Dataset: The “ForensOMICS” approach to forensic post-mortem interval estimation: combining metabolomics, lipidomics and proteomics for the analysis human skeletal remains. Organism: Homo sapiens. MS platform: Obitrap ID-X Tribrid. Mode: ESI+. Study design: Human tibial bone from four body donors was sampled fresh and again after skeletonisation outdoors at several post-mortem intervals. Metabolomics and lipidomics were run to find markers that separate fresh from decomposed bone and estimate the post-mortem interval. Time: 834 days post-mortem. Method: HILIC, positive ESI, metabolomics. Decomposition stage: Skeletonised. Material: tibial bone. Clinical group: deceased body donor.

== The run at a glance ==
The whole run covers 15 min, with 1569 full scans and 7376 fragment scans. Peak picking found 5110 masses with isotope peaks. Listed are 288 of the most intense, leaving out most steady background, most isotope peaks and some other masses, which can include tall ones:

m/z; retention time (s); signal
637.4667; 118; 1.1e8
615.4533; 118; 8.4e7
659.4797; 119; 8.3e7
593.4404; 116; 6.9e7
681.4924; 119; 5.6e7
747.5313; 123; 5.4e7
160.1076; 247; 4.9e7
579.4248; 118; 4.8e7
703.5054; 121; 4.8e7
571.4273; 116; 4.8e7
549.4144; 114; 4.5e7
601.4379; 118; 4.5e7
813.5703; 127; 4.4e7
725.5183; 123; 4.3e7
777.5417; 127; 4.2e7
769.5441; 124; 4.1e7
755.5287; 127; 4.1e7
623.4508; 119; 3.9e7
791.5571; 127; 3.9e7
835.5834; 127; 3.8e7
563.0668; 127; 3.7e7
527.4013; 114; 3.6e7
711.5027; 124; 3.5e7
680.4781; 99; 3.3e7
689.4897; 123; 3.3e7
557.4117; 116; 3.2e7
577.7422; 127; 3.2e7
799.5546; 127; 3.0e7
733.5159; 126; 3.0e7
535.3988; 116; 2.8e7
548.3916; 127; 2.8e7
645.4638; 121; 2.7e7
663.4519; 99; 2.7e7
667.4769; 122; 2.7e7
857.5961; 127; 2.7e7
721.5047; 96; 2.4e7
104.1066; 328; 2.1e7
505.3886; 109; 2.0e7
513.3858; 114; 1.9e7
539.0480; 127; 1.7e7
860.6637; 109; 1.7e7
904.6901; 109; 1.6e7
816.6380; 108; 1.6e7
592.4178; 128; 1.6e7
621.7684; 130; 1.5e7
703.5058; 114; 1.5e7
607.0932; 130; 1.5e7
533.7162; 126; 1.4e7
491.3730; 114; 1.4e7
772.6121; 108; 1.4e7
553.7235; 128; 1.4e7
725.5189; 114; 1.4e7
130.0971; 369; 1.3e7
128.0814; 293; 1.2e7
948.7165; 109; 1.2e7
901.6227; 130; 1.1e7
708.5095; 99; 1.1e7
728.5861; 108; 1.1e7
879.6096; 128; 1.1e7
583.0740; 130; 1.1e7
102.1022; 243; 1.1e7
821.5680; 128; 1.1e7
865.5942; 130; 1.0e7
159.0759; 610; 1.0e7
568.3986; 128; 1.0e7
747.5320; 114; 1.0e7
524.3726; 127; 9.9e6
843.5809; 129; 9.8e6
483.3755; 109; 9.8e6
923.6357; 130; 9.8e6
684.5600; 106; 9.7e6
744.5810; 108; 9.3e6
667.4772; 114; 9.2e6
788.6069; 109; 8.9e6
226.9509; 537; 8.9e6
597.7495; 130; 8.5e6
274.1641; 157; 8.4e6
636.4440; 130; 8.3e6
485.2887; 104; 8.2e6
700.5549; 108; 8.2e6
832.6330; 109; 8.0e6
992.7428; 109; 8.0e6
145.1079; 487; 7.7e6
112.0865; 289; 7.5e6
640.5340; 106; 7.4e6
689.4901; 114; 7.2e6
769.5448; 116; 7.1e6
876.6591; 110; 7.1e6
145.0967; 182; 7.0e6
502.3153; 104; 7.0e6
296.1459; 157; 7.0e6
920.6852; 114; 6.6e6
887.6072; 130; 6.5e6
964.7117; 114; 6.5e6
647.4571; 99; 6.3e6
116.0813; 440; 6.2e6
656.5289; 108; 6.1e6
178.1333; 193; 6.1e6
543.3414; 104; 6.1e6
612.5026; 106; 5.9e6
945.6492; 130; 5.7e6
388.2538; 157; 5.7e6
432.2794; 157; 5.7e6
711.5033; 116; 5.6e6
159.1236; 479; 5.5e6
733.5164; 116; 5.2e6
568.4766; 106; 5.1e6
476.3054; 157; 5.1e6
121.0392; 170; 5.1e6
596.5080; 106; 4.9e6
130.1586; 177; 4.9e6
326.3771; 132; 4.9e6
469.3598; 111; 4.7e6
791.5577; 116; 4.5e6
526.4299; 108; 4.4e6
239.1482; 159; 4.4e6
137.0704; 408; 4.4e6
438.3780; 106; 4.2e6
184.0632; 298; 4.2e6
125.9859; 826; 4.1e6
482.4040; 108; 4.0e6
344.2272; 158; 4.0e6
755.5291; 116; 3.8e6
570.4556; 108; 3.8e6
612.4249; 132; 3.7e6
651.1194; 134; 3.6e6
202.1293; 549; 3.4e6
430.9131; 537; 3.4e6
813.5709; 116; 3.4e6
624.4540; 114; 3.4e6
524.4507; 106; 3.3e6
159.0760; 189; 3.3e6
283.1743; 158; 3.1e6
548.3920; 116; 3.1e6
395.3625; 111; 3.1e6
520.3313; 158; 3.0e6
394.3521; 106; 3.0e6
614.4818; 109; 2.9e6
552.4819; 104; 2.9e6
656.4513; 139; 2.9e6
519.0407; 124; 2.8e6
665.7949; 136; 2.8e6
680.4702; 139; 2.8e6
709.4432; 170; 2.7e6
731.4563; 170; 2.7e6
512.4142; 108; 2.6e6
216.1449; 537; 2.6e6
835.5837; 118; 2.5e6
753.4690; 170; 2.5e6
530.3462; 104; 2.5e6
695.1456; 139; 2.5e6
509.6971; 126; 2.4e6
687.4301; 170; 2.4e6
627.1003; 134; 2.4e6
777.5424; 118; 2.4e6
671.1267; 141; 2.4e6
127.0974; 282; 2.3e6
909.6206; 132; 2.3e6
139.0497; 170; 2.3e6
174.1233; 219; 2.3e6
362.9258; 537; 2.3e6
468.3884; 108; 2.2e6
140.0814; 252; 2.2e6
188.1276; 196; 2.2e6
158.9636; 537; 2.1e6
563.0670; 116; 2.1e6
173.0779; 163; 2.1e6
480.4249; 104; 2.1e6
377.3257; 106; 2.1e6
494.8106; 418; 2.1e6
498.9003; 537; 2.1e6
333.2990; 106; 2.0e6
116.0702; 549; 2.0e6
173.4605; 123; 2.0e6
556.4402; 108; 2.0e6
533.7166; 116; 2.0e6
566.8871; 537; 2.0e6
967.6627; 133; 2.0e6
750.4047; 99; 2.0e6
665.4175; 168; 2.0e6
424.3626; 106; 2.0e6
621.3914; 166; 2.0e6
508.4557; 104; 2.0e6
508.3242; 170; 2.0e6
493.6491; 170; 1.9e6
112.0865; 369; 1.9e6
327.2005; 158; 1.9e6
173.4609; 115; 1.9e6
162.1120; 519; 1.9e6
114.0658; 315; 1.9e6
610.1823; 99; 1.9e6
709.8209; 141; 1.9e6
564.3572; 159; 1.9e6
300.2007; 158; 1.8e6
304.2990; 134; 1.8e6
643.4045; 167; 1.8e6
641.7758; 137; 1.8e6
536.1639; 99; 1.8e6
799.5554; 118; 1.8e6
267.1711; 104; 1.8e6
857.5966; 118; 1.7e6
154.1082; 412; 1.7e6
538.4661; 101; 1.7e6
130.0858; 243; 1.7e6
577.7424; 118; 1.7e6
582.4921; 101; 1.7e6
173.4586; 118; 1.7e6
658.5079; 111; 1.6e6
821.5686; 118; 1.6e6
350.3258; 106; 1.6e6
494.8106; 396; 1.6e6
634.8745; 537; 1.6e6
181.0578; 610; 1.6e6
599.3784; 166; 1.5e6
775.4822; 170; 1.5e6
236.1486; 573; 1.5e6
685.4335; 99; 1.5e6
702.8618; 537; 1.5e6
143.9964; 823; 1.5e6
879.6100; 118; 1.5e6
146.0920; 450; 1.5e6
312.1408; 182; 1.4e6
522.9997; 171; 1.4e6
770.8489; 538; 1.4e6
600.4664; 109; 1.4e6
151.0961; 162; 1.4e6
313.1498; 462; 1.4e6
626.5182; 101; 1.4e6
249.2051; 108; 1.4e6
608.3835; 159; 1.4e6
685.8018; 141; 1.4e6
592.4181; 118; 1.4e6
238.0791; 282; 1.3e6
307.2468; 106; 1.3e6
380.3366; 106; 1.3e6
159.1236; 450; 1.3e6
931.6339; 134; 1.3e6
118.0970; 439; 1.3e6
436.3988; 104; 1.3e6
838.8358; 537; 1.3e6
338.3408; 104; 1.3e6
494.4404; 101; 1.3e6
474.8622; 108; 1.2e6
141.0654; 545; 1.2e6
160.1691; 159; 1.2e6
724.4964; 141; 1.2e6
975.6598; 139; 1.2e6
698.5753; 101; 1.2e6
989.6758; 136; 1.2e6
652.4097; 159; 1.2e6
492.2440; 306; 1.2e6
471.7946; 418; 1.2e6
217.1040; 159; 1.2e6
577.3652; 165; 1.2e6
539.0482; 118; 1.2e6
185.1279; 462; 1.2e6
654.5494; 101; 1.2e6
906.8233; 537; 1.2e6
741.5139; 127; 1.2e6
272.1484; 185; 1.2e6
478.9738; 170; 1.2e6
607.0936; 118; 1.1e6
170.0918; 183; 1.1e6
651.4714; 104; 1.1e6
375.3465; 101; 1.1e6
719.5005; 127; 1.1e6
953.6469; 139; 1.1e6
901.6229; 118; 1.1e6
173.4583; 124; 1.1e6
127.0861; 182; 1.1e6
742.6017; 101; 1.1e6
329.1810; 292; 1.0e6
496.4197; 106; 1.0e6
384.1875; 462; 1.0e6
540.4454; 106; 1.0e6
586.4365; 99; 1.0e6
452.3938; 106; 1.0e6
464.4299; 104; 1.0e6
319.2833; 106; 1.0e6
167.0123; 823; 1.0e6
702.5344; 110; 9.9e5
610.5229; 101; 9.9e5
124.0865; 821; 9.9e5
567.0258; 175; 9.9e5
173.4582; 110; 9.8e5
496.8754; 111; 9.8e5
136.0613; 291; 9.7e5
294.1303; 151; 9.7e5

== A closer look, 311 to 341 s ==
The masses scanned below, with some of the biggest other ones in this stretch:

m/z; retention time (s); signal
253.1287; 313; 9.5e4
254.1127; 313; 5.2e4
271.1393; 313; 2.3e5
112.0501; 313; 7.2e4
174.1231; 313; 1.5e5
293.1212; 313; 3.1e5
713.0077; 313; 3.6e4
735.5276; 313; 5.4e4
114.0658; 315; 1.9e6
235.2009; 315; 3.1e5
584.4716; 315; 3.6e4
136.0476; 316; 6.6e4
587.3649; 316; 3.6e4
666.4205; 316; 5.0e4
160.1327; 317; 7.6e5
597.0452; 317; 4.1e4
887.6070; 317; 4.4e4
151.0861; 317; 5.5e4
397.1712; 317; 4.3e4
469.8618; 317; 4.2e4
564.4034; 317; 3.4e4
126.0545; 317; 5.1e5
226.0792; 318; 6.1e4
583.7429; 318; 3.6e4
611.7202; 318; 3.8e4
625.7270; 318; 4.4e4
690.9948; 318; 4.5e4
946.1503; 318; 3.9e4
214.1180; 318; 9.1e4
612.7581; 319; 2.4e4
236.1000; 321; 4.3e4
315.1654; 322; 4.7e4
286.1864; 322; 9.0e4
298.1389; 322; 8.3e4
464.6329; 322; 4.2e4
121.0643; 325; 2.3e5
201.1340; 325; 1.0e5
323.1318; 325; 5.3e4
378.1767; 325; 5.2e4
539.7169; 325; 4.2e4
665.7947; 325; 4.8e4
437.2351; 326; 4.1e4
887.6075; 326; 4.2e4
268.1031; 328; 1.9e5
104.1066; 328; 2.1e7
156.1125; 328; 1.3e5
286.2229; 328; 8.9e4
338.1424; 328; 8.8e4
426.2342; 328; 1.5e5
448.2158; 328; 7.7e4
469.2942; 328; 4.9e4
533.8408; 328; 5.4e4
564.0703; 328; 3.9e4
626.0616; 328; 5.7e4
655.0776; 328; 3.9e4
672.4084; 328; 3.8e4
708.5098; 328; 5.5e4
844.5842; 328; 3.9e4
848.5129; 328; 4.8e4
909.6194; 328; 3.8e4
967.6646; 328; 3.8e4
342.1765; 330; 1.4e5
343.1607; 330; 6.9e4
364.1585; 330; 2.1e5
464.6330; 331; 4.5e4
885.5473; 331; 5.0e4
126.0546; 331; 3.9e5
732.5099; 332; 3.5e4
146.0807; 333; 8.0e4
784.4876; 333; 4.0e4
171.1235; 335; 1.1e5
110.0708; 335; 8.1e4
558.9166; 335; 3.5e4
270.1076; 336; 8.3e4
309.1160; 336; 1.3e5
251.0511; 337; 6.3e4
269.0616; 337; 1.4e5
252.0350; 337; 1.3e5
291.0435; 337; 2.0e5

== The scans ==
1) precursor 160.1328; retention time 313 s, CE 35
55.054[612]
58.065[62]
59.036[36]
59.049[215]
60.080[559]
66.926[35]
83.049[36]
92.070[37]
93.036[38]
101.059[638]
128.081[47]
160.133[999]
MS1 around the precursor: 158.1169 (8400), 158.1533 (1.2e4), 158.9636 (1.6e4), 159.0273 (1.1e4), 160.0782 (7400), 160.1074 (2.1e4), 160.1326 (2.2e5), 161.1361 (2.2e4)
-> Composition C8H18NO2+; not identified further. May be an in-source fragment.
Peak formulas, by exact mass: 160.133 = C8H18NO2+ (precursor); 101.059 = C5H9O2+ (C3H9N lost); 92.070 = C3H10NO2+ (C5H8 lost); 83.049 = C5H7O+; 60.080 = C3H10N+; 59.049 = C3H7O+; 58.065 = C3H8N+; 55.054 = C4H7+

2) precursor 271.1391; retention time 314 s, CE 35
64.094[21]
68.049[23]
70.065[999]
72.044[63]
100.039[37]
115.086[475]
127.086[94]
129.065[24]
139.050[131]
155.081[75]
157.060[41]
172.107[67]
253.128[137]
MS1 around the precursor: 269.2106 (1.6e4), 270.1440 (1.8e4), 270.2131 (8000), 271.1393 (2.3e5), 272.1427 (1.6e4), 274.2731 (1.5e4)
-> C11H19N4O4+; most likely C11H18N4O4 as [M+H]+. No structure assigned.
Candidates for C11H18N4O4 [M+H]+, with the chance of each: CC(=O)NCC(=O)NCC(=O)N1CCCC1C(N)=O (in silico) 0.19; something else 0.81
Peak formulas, by exact mass: 253.128 = C11H17N4O3+ (H2O lost); 172.107 = C7H14N3O2+ (C4H5NO2 lost); 157.060 = C6H9N2O3+; 155.081 = C7H11N2O2+; 139.050 = C6H7N2O2+; 127.086 = C6H11N2O+; 115.086 = C5H11N2O+; 72.044 = C3H6NO+; 70.065 = C4H8N+

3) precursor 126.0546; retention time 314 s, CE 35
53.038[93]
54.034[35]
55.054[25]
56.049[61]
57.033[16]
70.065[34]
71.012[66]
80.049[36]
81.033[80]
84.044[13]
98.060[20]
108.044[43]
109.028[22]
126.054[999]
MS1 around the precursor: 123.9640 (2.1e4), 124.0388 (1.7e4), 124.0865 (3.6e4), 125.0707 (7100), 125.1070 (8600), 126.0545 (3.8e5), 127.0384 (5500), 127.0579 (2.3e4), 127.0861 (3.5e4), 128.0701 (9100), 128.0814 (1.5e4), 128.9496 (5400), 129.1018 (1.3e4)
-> C6H8NO2+; most likely C6H7NO2 as [M+H]+. No structure assigned.
Candidates for C6H7NO2 [M+H]+, with the chance of each: 2-methyl-4H-1,4-oxazepin-5-one, CC1=CNC(=O)C=CO1 0.06; Cc1occc(=O)c1N (in silico) 0.04; Cc1c(N)occc1=O (in silico) 0.03; something else 0.87
Peak formulas, by exact mass: 126.054 = C6H8NO2+ (precursor); 109.028 = C6H5O2+ (NH3 lost); 108.044 = C6H6NO+ (H2O lost); 98.060 = C5H8NO+ (CO lost); 84.044 = C4H6NO+ (C2H2O lost); 81.033 = C5H5O+ (CH3NO lost); 80.049 = C5H6N+ (CH2O2 lost); 71.012 = C3H3O2+ (C3H5N lost); 70.065 = C4H8N+ (C2O2 lost); 57.033 = C3H5O+ (C3H3NO lost); 56.049 = C3H6N+ (C3H2O2 lost); 55.054 = C4H7+ (C2HNO2 lost); 54.034 = C3H4N+ (C3H4O2 lost); 53.038 = C4H5+ (C2H3NO2 lost)

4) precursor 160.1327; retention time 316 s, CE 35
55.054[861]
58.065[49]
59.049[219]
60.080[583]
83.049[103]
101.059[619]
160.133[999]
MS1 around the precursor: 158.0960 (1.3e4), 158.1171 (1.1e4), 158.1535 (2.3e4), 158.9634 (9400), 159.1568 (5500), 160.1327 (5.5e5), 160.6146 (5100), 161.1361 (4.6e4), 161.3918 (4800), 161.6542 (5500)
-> Composition C8H18NO2+; not identified further. May be an in-source fragment.
Peak formulas, by exact mass: 160.133 = C8H18NO2+ (precursor); 101.059 = C5H9O2+ (C3H9N lost); 83.049 = C5H7O+; 60.080 = C3H10N+; 59.049 = C3H7O+; 58.065 = C3H8N+; 55.054 = C4H7+

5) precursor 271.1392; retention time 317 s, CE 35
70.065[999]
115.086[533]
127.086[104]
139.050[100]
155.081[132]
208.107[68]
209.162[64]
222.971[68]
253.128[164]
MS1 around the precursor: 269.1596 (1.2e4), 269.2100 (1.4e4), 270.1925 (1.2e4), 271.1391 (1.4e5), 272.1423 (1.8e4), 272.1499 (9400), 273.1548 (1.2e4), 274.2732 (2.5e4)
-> C11H19N4O4+; most likely C11H18N4O4 as [M+H]+. No structure assigned.
Candidates for C11H18N4O4 [M+H]+, with the chance of each: CC(=O)NCC(=O)NCC(=O)N1CCCC1C(N)=O (in silico) 0.19; something else 0.81
Peak formulas, by exact mass: 253.128 = C11H17N4O3+ (H2O lost); 208.107 = C10H14N3O2+ (CH5NO2 lost); 155.081 = C7H11N2O2+; 139.050 = C6H7N2O2+; 127.086 = C6H11N2O+; 115.086 = C5H11N2O+; 70.065 = C4H8N+

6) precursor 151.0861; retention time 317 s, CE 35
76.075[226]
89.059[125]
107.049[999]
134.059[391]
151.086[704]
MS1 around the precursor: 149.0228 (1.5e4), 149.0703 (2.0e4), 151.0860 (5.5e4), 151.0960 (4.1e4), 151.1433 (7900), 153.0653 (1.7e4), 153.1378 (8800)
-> C8H11N2O+; most likely C8H10N2O as [M+H]+. No structure assigned.
Candidates for C8H10N2O [M+H]+, with the chance of each: 2-(4-hydroxyphenyl)ethanimidamide, N=C(N)Cc1ccc(O)cc1 0.37; something else 0.63
Peak formulas, by exact mass: 151.086 = C8H11N2O+ (precursor); 134.059 = C8H8NO+ (NH3 lost); 107.049 = C7H7O+ (CH4N2 lost)

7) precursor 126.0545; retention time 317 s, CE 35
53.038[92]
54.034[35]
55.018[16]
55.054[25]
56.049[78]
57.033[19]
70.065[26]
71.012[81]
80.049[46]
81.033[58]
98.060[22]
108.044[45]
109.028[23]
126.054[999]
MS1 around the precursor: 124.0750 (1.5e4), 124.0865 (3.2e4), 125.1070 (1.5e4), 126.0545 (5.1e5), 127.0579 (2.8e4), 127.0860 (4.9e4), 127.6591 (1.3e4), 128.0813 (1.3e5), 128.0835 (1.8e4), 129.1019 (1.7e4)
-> C6H8NO2+; most likely C6H7NO2 as [M+H]+. No structure assigned.
Candidates for C6H7NO2 [M+H]+, with the chance of each: 2-methyl-4H-1,4-oxazepin-5-one, CC1=CNC(=O)C=CO1 0.06; Cc1occc(=O)c1N (in silico) 0.04; Cc1c(N)occc1=O (in silico) 0.03; something else 0.87
Peak formulas, by exact mass: 126.054 = C6H8NO2+ (precursor); 109.028 = C6H5O2+ (NH3 lost); 108.044 = C6H6NO+ (H2O lost); 98.060 = C5H8NO+ (CO lost); 81.033 = C5H5O+ (CH3NO lost); 80.049 = C5H6N+ (CH2O2 lost); 71.012 = C3H3O2+ (C3H5N lost); 70.065 = C4H8N+ (C2O2 lost); 57.033 = C3H5O+ (C3H3NO lost); 56.049 = C3H6N+ (C3H2O2 lost); 55.054 = C4H7+ (C2HNO2 lost); 55.018 = C3H3O+ (C3H5NO lost); 54.034 = C3H4N+ (C3H4O2 lost); 53.038 = C4H5+ (C2H3NO2 lost)

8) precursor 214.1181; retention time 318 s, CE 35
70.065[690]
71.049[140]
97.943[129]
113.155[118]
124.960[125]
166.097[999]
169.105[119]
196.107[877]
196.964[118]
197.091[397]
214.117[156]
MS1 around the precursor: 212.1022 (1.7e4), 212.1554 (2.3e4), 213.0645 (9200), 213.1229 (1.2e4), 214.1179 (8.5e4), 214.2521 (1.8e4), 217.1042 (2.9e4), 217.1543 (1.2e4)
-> C9H16N3O3+; most likely C9H15N3O3 as [M+H]+. No structure assigned.
Peak formulas, by exact mass: 214.117 = C9H16N3O3+ (precursor); 197.091 = C9H13N2O3+ (NH3 lost); 196.107 = C9H14N3O2+ (H2O lost); 166.097 = C8H12N3O+ (CH4O2 lost); 71.049 = C4H7O+; 70.065 = C4H8N+

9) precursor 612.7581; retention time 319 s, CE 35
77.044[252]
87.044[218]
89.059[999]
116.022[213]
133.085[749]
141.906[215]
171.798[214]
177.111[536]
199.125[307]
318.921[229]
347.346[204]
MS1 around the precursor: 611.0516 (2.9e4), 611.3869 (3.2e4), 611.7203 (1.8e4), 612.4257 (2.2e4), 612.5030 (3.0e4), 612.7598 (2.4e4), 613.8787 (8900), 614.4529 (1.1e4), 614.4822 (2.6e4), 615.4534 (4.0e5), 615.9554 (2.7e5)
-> Unassigned. The spectrum may be mixed.

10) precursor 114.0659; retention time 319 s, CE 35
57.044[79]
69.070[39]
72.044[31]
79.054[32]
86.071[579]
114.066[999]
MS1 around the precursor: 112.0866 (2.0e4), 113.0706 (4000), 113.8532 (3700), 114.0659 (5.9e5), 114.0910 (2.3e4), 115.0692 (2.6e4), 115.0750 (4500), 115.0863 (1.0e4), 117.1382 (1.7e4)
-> C4H8N3O+; most likely C4H7N3O as [M+H]+. No structure assigned.
Candidates for C4H7N3O [M+H]+, with the chance of each: Creatinine, Cn1cc(O)nc1N 0.35; 2-amino-3-methylimidazol-4-ol, Cn1c(O)cnc1N 0.03; something else 0.62
Peak formulas, by exact mass: 114.066 = C4H8N3O+ (precursor); 86.071 = C3H8N3+ (CO lost); 72.044 = C3H6NO+ (CH2N2 lost); 57.044 = C2H5N2+ (C2H3NO lost)

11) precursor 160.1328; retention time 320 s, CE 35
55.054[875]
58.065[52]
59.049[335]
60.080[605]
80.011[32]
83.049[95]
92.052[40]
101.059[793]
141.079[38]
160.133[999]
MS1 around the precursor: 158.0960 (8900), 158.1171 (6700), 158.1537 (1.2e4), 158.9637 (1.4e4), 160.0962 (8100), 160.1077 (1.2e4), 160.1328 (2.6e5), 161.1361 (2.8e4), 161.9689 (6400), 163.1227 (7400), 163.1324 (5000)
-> Composition C8H18NO2+; not identified further. May be an in-source fragment.
Peak formulas, by exact mass: 160.133 = C8H18NO2+ (precursor); 101.059 = C5H9O2+ (C3H9N lost); 83.049 = C5H7O+; 60.080 = C3H10N+; 59.049 = C3H7O+; 58.065 = C3H8N+; 55.054 = C4H7+

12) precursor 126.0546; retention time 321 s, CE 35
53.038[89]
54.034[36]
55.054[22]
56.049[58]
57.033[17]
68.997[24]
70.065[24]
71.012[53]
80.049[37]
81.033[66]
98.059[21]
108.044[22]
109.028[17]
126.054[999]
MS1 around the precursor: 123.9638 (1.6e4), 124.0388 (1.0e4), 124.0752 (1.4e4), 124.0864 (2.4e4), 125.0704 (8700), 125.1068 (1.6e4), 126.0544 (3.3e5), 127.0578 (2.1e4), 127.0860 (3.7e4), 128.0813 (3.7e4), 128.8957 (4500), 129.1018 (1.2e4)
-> C6H8NO2+; most likely C6H7NO2 as [M+H]+. No structure assigned.
Candidates for C6H7NO2 [M+H]+, with the chance of each: 2-methyl-4H-1,4-oxazepin-5-one, CC1=CNC(=O)C=CO1 0.06; Cc1occc(=O)c1N (in silico) 0.04; Cc1c(N)occc1=O (in silico) 0.03; something else 0.87
Peak formulas, by exact mass: 126.054 = C6H8NO2+ (precursor); 109.028 = C6H5O2+ (NH3 lost); 108.044 = C6H6NO+ (H2O lost); 98.059 = C5H8NO+ (CO lost); 81.033 = C5H5O+ (CH3NO lost); 80.049 = C5H6N+ (CH2O2 lost); 71.012 = C3H3O2+ (C3H5N lost); 70.065 = C4H8N+ (C2O2 lost); 68.997 = C3HO2+ (C3H7N lost); 57.033 = C3H5O+ (C3H3NO lost); 56.049 = C3H6N+ (C3H2O2 lost); 55.054 = C4H7+ (C2HNO2 lost); 54.034 = C3H4N+ (C3H4O2 lost); 53.038 = C4H5+ (C2H3NO2 lost)

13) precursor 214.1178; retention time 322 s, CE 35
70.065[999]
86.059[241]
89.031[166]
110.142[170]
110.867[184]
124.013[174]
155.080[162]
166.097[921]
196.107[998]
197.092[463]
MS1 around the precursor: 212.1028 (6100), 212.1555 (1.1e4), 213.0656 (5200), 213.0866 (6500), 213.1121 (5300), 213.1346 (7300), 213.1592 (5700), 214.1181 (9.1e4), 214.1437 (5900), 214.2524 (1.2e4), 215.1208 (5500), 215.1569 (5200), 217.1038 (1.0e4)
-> C9H16N3O3+; most likely C9H15N3O3 as [M+H]+. No structure assigned.
Peak formulas, by exact mass: 197.092 = C9H13N2O3+ (NH3 lost); 196.107 = C9H14N3O2+ (H2O lost); 166.097 = C8H12N3O+ (CH4O2 lost); 155.080 = C7H11N2O2+ (C2H5NO lost); 86.059 = C4H8NO+; 70.065 = C4H8N+

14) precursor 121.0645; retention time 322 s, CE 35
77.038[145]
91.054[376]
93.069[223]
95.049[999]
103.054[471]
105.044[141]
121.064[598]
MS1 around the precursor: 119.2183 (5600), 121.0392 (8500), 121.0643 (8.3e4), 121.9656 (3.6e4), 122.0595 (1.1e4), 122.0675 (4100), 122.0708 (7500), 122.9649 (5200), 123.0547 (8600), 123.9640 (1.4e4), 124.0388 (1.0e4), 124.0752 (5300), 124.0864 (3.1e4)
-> Composition C8H9O+; not identified further.
Peak formulas, by exact mass: 121.064 = C8H9O+ (precursor); 103.054 = C8H7+ (H2O lost); 95.049 = C6H7O+ (C2H2 lost); 93.069 = C7H9+ (CO lost); 91.054 = C7H7+ (CH2O lost); 77.038 = C6H5+ (C2H4O lost)

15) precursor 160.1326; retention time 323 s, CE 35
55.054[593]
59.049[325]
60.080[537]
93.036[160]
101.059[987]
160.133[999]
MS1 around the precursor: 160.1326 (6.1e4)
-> Composition C8H18NO2+; not identified further. May be an in-source fragment.
Peak formulas, by exact mass: 160.133 = C8H18NO2+ (precursor); 101.059 = C5H9O2+ (C3H9N lost); 60.080 = C3H10N+; 59.049 = C3H7O+; 55.054 = C4H7+

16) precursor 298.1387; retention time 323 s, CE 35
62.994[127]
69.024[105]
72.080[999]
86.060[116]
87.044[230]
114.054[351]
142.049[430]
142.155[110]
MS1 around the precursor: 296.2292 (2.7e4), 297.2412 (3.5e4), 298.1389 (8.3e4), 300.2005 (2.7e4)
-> Composition C13H20N3O5+; not identified further.
Peak formulas, by exact mass: 142.049 = C6H8NO3+; 114.054 = C5H8NO2+; 87.044 = C4H7O2+; 86.060 = C4H8NO+; 72.080 = C4H10N+

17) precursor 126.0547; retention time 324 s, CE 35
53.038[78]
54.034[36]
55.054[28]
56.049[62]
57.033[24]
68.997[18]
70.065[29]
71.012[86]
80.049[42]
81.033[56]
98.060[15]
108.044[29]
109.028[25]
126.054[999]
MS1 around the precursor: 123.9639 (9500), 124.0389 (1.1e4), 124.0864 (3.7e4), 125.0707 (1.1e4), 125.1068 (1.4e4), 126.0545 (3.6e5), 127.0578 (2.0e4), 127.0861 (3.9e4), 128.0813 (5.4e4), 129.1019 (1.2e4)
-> C6H8NO2+; most likely C6H7NO2 as [M+H]+. No structure assigned.
Candidates for C6H7NO2 [M+H]+, with the chance of each: 2-methyl-4H-1,4-oxazepin-5-one, CC1=CNC(=O)C=CO1 0.06; Cc1occc(=O)c1N (in silico) 0.04; Cc1c(N)occc1=O (in silico) 0.03; something else 0.87
Peak formulas, by exact mass: 126.054 = C6H8NO2+ (precursor); 109.028 = C6H5O2+ (NH3 lost); 108.044 = C6H6NO+ (H2O lost); 98.060 = C5H8NO+ (CO lost); 81.033 = C5H5O+ (CH3NO lost); 80.049 = C5H6N+ (CH2O2 lost); 71.012 = C3H3O2+ (C3H5N lost); 70.065 = C4H8N+ (C2O2 lost); 68.997 = C3HO2+ (C3H7N lost); 57.033 = C3H5O+ (C3H3NO lost); 56.049 = C3H6N+ (C3H2O2 lost); 55.054 = C4H7+ (C2HNO2 lost); 54.034 = C3H4N+ (C3H4O2 lost); 53.038 = C4H5+ (C2H3NO2 lost)

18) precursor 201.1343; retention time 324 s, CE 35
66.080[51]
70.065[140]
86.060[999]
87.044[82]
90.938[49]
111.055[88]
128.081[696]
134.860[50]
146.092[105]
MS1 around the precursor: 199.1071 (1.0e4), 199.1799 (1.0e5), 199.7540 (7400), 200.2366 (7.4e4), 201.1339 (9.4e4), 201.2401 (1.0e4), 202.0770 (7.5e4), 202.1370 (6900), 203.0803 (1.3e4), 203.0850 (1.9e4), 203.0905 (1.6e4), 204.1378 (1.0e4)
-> Composition C8H17N4O2+; not identified further.
Peak formulas, by exact mass: 146.092 = C5H12N3O2+ (C3H5N lost); 128.081 = C5H10N3O+ (C3H7NO lost); 111.055 = C5H7N2O+ (C3H10N2O lost); 87.044 = C4H7O2+; 86.060 = C4H8NO+; 70.065 = C4H8N+

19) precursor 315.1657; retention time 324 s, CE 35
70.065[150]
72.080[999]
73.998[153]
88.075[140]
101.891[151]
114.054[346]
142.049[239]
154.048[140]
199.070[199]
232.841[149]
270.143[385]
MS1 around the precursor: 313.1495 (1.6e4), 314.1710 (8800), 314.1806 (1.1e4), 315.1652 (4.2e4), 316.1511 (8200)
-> Composition C13H23N4O5+; not identified further.
Peak formulas, by exact mass: 270.143 = C12H20N3O4+ (CH3NO lost); 199.070 = C8H11N2O4+; 154.048 = C7H8NO3+; 142.049 = C6H8NO3+; 114.054 = C5H8NO2+; 88.075 = C4H10NO+; 72.080 = C4H10N+; 70.065 = C4H8N+

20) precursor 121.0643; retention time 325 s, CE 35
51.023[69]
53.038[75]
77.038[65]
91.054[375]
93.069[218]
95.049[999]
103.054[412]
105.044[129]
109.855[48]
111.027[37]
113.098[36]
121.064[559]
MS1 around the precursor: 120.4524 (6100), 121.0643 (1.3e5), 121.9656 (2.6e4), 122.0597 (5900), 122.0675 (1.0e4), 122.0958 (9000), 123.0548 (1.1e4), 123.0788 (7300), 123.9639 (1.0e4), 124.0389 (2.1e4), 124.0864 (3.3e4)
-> Composition C8H9O+; not identified further.
Peak formulas, by exact mass: 121.064 = C8H9O+ (precursor); 103.054 = C8H7+ (H2O lost); 95.049 = C6H7O+ (C2H2 lost); 93.069 = C7H9+ (CO lost); 91.054 = C7H7+ (CH2O lost); 77.038 = C6H5+ (C2H4O lost); 53.038 = C4H5+ (C4H4O lost); 51.023 = C4H3+ (C4H6O lost)

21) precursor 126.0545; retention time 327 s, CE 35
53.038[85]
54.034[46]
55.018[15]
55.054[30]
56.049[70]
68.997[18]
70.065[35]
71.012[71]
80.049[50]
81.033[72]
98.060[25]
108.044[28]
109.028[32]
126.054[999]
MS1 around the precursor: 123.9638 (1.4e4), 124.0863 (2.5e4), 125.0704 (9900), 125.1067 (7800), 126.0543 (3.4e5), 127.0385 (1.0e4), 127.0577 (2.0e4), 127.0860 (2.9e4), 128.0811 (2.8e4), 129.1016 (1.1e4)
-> C6H8NO2+; most likely C6H7NO2 as [M+H]+. No structure assigned.
Candidates for C6H7NO2 [M+H]+, with the chance of each: 2-methyl-4H-1,4-oxazepin-5-one, CC1=CNC(=O)C=CO1 0.06; Cc1occc(=O)c1N (in silico) 0.04; Cc1c(N)occc1=O (in silico) 0.03; something else 0.87
Peak formulas, by exact mass: 126.054 = C6H8NO2+ (precursor); 109.028 = C6H5O2+ (NH3 lost); 108.044 = C6H6NO+ (H2O lost); 98.060 = C5H8NO+ (CO lost); 81.033 = C5H5O+ (CH3NO lost); 80.049 = C5H6N+ (CH2O2 lost); 71.012 = C3H3O2+ (C3H5N lost); 70.065 = C4H8N+ (C2O2 lost); 68.997 = C3HO2+ (C3H7N lost); 56.049 = C3H6N+ (C3H2O2 lost); 55.054 = C4H7+ (C2HNO2 lost); 55.018 = C3H3O+ (C3H5NO lost); 54.034 = C3H4N+ (C3H4O2 lost); 53.038 = C4H5+ (C2H3NO2 lost)

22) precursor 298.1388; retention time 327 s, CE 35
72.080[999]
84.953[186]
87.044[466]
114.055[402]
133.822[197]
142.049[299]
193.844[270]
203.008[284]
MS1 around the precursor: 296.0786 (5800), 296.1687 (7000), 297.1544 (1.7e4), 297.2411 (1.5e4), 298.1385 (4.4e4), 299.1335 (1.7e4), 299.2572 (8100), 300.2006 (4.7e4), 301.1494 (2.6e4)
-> Composition C13H20N3O5+; not identified further.
Peak formulas, by exact mass: 142.049 = C6H8NO3+; 114.055 = C5H8NO2+; 87.044 = C4H7O2+; 72.080 = C4H10N+

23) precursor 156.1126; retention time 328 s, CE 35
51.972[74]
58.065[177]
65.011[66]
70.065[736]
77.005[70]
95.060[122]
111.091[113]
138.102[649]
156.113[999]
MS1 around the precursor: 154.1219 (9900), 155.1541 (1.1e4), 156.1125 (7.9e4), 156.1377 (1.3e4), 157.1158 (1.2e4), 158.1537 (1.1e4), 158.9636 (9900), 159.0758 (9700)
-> C7H14N3O+; most likely C7H13N3O as [M+H]+. No structure assigned.
Peak formulas, by exact mass: 156.113 = C7H14N3O+ (precursor); 138.102 = C7H12N3+ (H2O lost); 111.091 = C6H11N2+ (CH3NO lost); 95.060 = C5H7N2+ (C2H7NO lost); 70.065 = C4H8N+ (C3H6N2O lost); 58.065 = C3H8N+ (C4H6N2O lost)

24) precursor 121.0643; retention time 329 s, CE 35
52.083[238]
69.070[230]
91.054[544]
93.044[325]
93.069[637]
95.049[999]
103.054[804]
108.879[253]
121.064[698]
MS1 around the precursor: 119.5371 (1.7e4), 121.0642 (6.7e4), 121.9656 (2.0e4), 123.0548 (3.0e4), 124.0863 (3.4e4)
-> Composition C8H9O+; not identified further.
Peak formulas, by exact mass: 121.064 = C8H9O+ (precursor); 103.054 = C8H7+ (H2O lost); 95.049 = C6H7O+ (C2H2 lost); 93.069 = C7H9+ (CO lost); 91.054 = C7H7+ (CH2O lost)

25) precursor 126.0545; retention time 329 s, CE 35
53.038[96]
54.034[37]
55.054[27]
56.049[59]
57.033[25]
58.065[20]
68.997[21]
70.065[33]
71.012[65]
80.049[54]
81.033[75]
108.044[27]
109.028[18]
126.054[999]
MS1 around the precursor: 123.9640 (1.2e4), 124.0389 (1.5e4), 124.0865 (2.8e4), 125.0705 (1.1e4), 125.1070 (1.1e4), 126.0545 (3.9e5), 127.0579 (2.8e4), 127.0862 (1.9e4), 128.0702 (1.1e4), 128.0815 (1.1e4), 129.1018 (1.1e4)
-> Composition C6H8NO2+; not identified further.
Peak formulas, by exact mass: 126.054 = C6H8NO2+ (precursor); 109.028 = C6H5O2+ (NH3 lost); 108.044 = C6H6NO+ (H2O lost); 81.033 = C5H5O+ (CH3NO lost); 80.049 = C5H6N+ (CH2O2 lost); 71.012 = C3H3O2+ (C3H5N lost); 70.065 = C4H8N+ (C2O2 lost); 68.997 = C3HO2+ (C3H7N lost); 57.033 = C3H5O+ (C3H3NO lost); 56.049 = C3H6N+ (C3H2O2 lost); 55.054 = C4H7+ (C2HNO2 lost); 54.034 = C3H4N+ (C3H4O2 lost); 53.038 = C4H5+ (C2H3NO2 lost)

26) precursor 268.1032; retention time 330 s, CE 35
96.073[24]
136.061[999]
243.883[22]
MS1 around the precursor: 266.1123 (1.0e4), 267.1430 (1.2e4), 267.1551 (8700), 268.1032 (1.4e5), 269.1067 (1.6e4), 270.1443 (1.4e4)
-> Composition C10H14N5O4+; not identified further.
Candidates for C10H13N5O4 [M+H]+, with the chance of each: Adenosine, Nc1ncnc2c1ncn2C1OC(CO)C(O)C1O 0.34; 2-(hydroxymethyl)-5-(2-imino-1H-purin-9-yl)oxolane-3,4-diol, N=c1nc2c(c[nH]1)ncn2C1OC(CO)C(O)C1O 0.06; something else 0.60
Peak formulas, by exact mass: 136.061 = C5H6N5+

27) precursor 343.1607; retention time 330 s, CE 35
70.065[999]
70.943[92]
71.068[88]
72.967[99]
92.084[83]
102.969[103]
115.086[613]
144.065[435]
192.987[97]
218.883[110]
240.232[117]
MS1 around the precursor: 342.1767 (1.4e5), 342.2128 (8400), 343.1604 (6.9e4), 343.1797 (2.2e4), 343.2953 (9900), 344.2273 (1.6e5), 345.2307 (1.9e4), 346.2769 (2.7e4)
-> Not annotated.

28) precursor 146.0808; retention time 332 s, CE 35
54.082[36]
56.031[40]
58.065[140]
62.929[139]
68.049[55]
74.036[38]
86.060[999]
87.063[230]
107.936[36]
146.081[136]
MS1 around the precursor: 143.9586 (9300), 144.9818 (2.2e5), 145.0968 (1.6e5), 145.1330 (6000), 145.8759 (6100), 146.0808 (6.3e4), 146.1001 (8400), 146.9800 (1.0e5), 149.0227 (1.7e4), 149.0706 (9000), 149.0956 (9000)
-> C6H12NO3+; most likely C6H11NO3 as [M+H]+. No structure assigned.
Candidates for C6H11NO3 [M+H]+, with the chance of each: COC(=O)C1CC(O)CN1 0.43; something else 0.57
Peak formulas, by exact mass: 146.081 = C6H12NO3+ (precursor); 86.060 = C4H8NO+ (C2H4O2 lost); 68.049 = C4H6N+ (C2H6O3 lost); 58.065 = C3H8N+ (C3H4O3 lost)

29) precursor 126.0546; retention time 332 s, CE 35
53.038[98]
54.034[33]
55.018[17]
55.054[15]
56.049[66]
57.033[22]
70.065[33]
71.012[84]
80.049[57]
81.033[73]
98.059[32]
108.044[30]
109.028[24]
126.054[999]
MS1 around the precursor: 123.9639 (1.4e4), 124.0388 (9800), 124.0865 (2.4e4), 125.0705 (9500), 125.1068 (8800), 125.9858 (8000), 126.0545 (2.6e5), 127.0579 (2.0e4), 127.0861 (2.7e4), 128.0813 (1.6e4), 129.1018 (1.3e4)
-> Composition C6H8NO2+; not identified further.
Peak formulas, by exact mass: 126.054 = C6H8NO2+ (precursor); 109.028 = C6H5O2+ (NH3 lost); 108.044 = C6H6NO+ (H2O lost); 98.059 = C5H8NO+ (CO lost); 81.033 = C5H5O+ (CH3NO lost); 80.049 = C5H6N+ (CH2O2 lost); 71.012 = C3H3O2+ (C3H5N lost); 70.065 = C4H8N+ (C2O2 lost); 57.033 = C3H5O+ (C3H3NO lost); 56.049 = C3H6N+ (C3H2O2 lost); 55.054 = C4H7+ (C2HNO2 lost); 55.018 = C3H3O+ (C3H5NO lost); 54.034 = C3H4N+ (C3H4O2 lost); 53.038 = C4H5+ (C2H3NO2 lost)

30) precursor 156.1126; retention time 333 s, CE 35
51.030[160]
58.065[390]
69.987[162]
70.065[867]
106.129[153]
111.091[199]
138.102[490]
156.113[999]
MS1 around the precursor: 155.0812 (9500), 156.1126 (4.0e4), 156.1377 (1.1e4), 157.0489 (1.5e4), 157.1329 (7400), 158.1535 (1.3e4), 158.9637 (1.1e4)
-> C7H14N3O+; most likely C7H13N3O as [M+H]+. No structure assigned.
Peak formulas, by exact mass: 156.113 = C7H14N3O+ (precursor); 138.102 = C7H12N3+ (H2O lost); 111.091 = C6H11N2+ (CH3NO lost); 70.065 = C4H8N+ (C3H6N2O lost); 58.065 = C3H8N+ (C4H6N2O lost)

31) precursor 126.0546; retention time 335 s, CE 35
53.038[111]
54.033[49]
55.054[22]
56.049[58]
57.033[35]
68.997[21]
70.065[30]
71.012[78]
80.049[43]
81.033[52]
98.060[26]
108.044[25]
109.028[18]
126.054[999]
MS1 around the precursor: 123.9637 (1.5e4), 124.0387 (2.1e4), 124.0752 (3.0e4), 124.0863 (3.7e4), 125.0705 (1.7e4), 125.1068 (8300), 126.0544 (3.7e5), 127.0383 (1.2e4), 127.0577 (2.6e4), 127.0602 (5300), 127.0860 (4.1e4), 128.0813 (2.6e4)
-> Composition C6H8NO2+; not identified further.
Peak formulas, by exact mass: 126.054 = C6H8NO2+ (precursor); 109.028 = C6H5O2+ (NH3 lost); 108.044 = C6H6NO+ (H2O lost); 98.060 = C5H8NO+ (CO lost); 81.033 = C5H5O+ (CH3NO lost); 80.049 = C5H6N+ (CH2O2 lost); 71.012 = C3H3O2+ (C3H5N lost); 70.065 = C4H8N+ (C2O2 lost); 68.997 = C3HO2+ (C3H7N lost); 57.033 = C3H5O+ (C3H3NO lost); 56.049 = C3H6N+ (C3H2O2 lost); 55.054 = C4H7+ (C2HNO2 lost); 54.033 = C3H4N+ (C3H4O2 lost); 53.038 = C4H5+ (C2H3NO2 lost)

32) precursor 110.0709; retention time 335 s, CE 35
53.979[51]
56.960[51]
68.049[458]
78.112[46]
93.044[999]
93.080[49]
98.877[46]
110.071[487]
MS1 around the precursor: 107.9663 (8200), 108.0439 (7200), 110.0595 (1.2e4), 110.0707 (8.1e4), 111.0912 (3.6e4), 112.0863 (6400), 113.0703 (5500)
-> C5H8N3+; most likely C5H7N3 as [M+H]+. No structure assigned.
Candidates for C5H7N3 [M+H]+, with the chance of each: 2-amino-4-methylpyrimidine, Cc1ccnc(N)n1 0.11; 3,4-diaminopyridine, N=c1cc[nH]cc1N 0.04; 2,3-Diaminopyridine, Nc1cccnc1N 0.03; 2,4-diaminopyridine, Nc1ccnc(N)c1 0.03; something else 0.79
Peak formulas, by exact mass: 110.071 = C5H8N3+ (precursor); 93.044 = C5H5N2+ (NH3 lost); 68.049 = C4H6N+ (CH2N2 lost)

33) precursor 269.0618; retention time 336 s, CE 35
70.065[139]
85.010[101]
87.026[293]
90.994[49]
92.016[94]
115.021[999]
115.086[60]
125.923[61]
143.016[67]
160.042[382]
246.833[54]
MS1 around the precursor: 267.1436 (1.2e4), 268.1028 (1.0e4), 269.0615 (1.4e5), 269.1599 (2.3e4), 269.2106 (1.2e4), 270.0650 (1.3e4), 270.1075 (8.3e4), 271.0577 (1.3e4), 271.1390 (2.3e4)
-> Best formula C8H16N2O4S2 as [M+H]+; not identified further.
Peak formulas, by exact mass: 160.042 = C6H10NO2S+; 143.016 = C6H7O2S+; 115.086 = C5H11N2O+; 115.021 = C5H7OS+; 92.016 = C2H6NOS+; 87.026 = C4H7S+; 85.010 = C4H5S+; 70.065 = C4H8N+

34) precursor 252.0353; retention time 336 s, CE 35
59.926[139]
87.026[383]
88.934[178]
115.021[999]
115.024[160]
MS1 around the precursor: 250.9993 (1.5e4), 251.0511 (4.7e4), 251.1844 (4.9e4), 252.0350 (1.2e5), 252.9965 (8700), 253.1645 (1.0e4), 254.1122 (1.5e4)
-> Tentative formulas, best first: C8H14NO4S2+ 0.09.

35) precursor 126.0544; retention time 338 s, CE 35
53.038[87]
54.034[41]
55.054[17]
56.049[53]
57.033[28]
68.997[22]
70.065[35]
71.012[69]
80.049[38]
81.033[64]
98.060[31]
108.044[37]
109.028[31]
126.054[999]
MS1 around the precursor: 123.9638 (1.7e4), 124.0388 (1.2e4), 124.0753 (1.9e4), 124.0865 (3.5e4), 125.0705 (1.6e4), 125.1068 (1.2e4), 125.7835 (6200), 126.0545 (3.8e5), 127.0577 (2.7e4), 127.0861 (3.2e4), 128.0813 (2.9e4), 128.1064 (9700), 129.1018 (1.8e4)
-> Composition C6H8NO2+; not identified further.
Peak formulas, by exact mass: 126.054 = C6H8NO2+ (precursor); 109.028 = C6H5O2+ (NH3 lost); 108.044 = C6H6NO+ (H2O lost); 98.060 = C5H8NO+ (CO lost); 81.033 = C5H5O+ (CH3NO lost); 80.049 = C5H6N+ (CH2O2 lost); 71.012 = C3H3O2+ (C3H5N lost); 70.065 = C4H8N+ (C2O2 lost); 68.997 = C3HO2+ (C3H7N lost); 57.033 = C3H5O+ (C3H3NO lost); 56.049 = C3H6N+ (C3H2O2 lost); 55.054 = C4H7+ (C2HNO2 lost); 54.034 = C3H4N+ (C3H4O2 lost); 53.038 = C4H5+ (C2H3NO2 lost)

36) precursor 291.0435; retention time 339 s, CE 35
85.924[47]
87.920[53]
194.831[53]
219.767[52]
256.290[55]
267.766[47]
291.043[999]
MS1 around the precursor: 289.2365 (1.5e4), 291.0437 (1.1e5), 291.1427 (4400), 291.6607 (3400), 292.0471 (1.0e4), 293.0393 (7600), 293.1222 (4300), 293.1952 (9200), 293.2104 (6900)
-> Elutes with scan 33, and together they fit one molecule, C8H16N2O4S2, as [M+H]+ there and [M+Na]+ here. Going by this scan only: Likely inorganic or metal-containing ion.

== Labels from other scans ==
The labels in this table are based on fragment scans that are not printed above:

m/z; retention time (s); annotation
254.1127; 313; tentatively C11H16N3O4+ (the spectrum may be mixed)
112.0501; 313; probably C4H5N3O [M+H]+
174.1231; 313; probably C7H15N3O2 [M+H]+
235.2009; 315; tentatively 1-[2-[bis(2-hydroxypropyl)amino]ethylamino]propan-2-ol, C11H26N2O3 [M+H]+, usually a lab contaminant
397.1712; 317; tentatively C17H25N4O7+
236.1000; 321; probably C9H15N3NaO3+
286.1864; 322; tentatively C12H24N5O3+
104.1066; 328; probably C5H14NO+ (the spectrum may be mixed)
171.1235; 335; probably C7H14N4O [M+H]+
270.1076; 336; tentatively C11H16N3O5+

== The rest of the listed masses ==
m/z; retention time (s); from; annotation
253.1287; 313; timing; probably [M+H-H2O]+ of the molecule that gives 271.1393 (C11H18N4O4)
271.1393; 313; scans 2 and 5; probably C11H18N4O4 [M+H]+
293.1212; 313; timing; probably [M+Na]+ of the molecule that gives 271.1393 (C11H18N4O4)
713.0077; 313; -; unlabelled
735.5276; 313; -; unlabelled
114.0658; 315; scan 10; probably C4H7N3O [M+H]+
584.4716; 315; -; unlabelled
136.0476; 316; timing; probably [M+Na]+ of the molecule that gives 114.0658 (C4H7N3O)
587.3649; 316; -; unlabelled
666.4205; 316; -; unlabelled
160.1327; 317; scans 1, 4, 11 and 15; C8H18NO2+
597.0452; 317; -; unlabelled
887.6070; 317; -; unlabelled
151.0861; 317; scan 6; probably C8H10N2O [M+H]+
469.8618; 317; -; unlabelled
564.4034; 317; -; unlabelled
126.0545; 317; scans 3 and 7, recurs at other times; probably C6H7NO2 [M+H]+ (perhaps background, or a peak's tail)
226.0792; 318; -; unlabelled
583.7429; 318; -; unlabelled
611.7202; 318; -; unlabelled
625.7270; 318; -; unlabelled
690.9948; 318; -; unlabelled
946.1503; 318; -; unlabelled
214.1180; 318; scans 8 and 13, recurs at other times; probably C9H15N3O3 [M+H]+ (perhaps background, or a peak's tail)
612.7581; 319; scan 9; unlabelled
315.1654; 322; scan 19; C13H23N4O5+
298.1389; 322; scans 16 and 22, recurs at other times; C13H20N3O5+ (perhaps background, or a peak's tail)
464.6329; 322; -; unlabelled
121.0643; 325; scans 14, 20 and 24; C8H9O+
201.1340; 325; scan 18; C8H17N4O2+
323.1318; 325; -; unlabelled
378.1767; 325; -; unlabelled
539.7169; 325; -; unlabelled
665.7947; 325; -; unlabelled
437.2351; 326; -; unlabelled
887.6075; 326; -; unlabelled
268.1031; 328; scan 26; C10H14N5O4+
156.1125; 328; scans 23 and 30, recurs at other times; probably C7H13N3O [M+H]+ (perhaps background, or a peak's tail)
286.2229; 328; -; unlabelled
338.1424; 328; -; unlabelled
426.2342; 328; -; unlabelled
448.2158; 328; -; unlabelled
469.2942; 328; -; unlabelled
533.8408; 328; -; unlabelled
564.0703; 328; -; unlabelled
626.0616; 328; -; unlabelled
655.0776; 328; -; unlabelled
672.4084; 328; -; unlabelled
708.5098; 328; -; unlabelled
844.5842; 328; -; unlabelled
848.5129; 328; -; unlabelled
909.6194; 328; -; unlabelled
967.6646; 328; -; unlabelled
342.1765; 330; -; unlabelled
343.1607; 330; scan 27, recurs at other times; unlabelled (perhaps background, or a peak's tail)
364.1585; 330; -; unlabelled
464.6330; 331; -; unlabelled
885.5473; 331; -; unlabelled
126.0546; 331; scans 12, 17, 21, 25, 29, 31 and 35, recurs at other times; probably C6H7NO2 [M+H]+ (perhaps background, or a peak's tail)
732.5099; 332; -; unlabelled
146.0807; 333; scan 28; probably C6H11NO3 [M+H]+
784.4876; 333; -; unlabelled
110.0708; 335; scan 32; probably C5H7N3 [M+H]+
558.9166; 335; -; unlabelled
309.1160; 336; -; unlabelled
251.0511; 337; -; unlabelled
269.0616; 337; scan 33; probably C8H16N2O4S2 [M+H]+
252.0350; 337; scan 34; unlabelled
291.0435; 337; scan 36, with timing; probably [M+Na]+ of the molecule that gives 269.0616 (C8H16N2O4S2)

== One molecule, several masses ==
- At 313 s, 3 masses probably come from one molecule, C11H18N4O4: 271.1393 [M+H]+, 293.1212 [M+Na]+ and 253.1287 [M+H-H2O]+.
- At 315 s, 2 masses probably come from one molecule, C4H7N3O: 114.0658 [M+H]+ and 136.0476 [M+Na]+.
- At 337 s, 2 masses probably come from one molecule, C8H16N2O4S2: 269.0616 [M+H]+ and 291.0435 [M+Na]+.